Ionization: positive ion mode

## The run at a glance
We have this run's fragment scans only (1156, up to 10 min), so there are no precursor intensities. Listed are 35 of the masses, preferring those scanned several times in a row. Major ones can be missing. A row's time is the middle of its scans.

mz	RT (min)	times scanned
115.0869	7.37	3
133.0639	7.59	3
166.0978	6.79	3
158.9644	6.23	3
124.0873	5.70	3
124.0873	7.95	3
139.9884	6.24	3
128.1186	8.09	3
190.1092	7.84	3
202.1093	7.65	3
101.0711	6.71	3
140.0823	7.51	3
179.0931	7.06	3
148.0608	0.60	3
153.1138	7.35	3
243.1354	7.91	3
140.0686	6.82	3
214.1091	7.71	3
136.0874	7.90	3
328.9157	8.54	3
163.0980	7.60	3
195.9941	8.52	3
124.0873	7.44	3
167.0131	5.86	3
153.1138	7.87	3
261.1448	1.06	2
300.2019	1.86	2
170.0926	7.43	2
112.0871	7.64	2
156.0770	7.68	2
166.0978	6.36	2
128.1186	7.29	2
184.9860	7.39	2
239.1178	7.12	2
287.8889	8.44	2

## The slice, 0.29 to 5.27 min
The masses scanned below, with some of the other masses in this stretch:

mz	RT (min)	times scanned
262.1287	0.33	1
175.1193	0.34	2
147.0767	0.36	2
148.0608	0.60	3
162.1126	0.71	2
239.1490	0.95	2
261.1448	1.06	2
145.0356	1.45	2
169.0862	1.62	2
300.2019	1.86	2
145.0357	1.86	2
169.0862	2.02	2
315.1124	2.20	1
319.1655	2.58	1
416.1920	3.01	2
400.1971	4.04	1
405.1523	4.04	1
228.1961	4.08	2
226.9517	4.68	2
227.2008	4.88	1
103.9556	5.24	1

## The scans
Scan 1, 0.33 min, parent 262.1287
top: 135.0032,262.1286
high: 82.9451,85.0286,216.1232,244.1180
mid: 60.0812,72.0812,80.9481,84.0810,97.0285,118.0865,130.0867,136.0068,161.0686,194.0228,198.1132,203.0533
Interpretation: Level 3: CAR 4:1;O2 | C11H19NO6 | [M+H]+.
Fragment ions:
60.0812: C3H10N+
72.0812: C4H10N+
84.0810: C5H10N+
85.0286: C4H5O2+
97.0285: C5H5O2+
118.0865: C5H12NO2+
130.0867: C6H12NO2+
198.1132: C10H16NO3+ (CH2O2 + H2O lost)
216.1232: C10H18NO4+ (CH2O2 lost)
244.1180: C11H18NO5+ (H2O lost)
262.1286: C11H20NO6+ (precursor)

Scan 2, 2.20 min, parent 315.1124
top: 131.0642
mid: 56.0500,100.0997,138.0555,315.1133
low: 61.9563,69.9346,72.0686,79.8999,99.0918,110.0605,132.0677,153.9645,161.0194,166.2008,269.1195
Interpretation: Ranked ion formulas (unconfirmed): C12H19N4O4S+, score 0.52. If right, neutral C12H18N4O4S, [M+H]+. Under C12H19N4O4S+: fragment formulas: 138.0555 C7H8NO2+, 131.0642 C5H11N2S+, 56.0500 C3H6N+.

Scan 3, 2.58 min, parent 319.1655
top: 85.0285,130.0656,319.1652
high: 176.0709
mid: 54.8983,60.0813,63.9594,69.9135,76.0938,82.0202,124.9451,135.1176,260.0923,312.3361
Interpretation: [M+H]+ of C17H22N2O4; best candidate, uncertain: C[N+](C)(C)CC(CC(=O)[O-])OC(=O)Cc1c[nH]c2ccccc12. Estimated probability 0.70.
Possible structures for C17H22N2O4 [M+H]+ (probability):
C[N+](C)(C)CC(CC(=O)[O-])OC(=O)Cc1c[nH]c2ccccc12: 0.70
none of these: 0.30
Fragment ions:
60.0813: C3H10N+
85.0285: C4H5O2+
130.0656: C9H8N+
135.1176: C10H15+
176.0709: C10H10NO2+
260.0923: C14H14NO4+ (C3H9N lost)
319.1652: C17H23N2O4+ (precursor)

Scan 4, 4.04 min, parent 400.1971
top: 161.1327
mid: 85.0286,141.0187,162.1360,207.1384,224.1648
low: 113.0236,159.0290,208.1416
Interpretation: Likely CC(C)Cc1ccc(C(C)C(=O)OC2OC(C(=O)O)C(O)C(O)C2O)cc1 or a close isomer (C19H26O8, [M+NH4]+). Estimated probability 0.71. Class: Organooxygen compounds.
Fragment ions:
85.0286: C4H5O2+
141.0187: C6H5O4+
161.1327: C12H17+
207.1384: C13H19O2+
224.1648: C13H22NO2+

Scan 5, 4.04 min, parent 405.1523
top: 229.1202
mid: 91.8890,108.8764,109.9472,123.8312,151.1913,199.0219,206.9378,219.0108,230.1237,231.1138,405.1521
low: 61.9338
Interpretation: Comes out with scan 4, and together they fit one molecule, C19H26O8, as [M+NH4]+ there and [M+Na]+ here. Tentatively CC(C)Cc1ccc(C(C)C(=O)OC2OC(C(=O)O)C(O)C(O)C2O)cc1 or a related isomer (C19H26O8, [M+Na]+). Estimated probability 0.65. Class: Organooxygen compounds. Another ion of the same compound would help confirm this.
Fragment ions:
199.0219: C6H8NaO6+
219.0108: C5H8NaO8+
229.1202: C13H18NaO2+
405.1521: C19H26NaO8+ (precursor)

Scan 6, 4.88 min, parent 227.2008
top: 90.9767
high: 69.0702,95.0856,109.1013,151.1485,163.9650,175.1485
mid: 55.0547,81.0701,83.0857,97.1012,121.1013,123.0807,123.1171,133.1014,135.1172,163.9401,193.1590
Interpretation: C14H27O2+; most likely C14H26O2 as [M+H]+. No structure assigned. Estimated probability 0.93.
Fragment ions:
55.0547: C4H7+
69.0702: C5H9+
81.0701: C6H9+
83.0857: C6H11+
95.0856: C7H11+
97.1012: C7H13+
109.1013: C8H13+
121.1013: C9H13+
123.0807: C8H11O+
123.1171: C9H15+
151.1485: C11H19+ (C3H8O2 lost)
175.1485: C13H19+
193.1590: C13H21O+

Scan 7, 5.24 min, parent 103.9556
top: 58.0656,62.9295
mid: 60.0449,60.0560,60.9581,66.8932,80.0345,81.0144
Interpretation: No annotation.

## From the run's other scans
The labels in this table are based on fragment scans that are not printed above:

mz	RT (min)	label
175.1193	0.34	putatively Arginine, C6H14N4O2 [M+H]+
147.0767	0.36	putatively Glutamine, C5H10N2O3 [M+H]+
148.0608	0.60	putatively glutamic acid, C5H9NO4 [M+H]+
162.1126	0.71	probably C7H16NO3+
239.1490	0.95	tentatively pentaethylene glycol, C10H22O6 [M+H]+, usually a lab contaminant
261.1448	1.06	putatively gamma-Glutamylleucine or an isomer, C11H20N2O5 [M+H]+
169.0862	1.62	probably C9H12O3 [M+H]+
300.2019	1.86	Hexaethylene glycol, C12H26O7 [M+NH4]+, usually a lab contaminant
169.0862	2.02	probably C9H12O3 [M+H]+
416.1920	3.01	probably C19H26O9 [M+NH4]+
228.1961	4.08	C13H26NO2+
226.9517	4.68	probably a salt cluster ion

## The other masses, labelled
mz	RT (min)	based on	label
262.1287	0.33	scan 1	CAR 4:1;O2, C11H19NO6 [M+H]+
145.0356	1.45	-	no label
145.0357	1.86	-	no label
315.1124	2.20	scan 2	no label
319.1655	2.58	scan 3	tentatively C[N+](C)(C)CC(CC(=O)[O-])OC(=O)Cc1c[nH]c2ccccc12, C17H22N2O4 [M+H]+
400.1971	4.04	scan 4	likely CC(C)Cc1ccc(C(C)C(=O)OC2OC(C(=O)O)C(O)C(O)C2O)cc1 or an isomer, C19H26O8 [M+NH4]+
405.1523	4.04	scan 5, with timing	probably [M+Na]+ of the molecule that gives 400.1971 (C19H26O8)
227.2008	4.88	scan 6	probably C14H26O2 [M+H]+
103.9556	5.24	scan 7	no label

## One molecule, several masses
- At 4.04 min, 2 masses probably come from one molecule, likely CC(C)Cc1ccc(C(C)C(=O)OC2OC(C(=O)O)C(O)C(O)C2O)cc1 or an isomer (C19H26O8): 400.1971 [M+NH4]+ and 405.1523 [M+Na]+.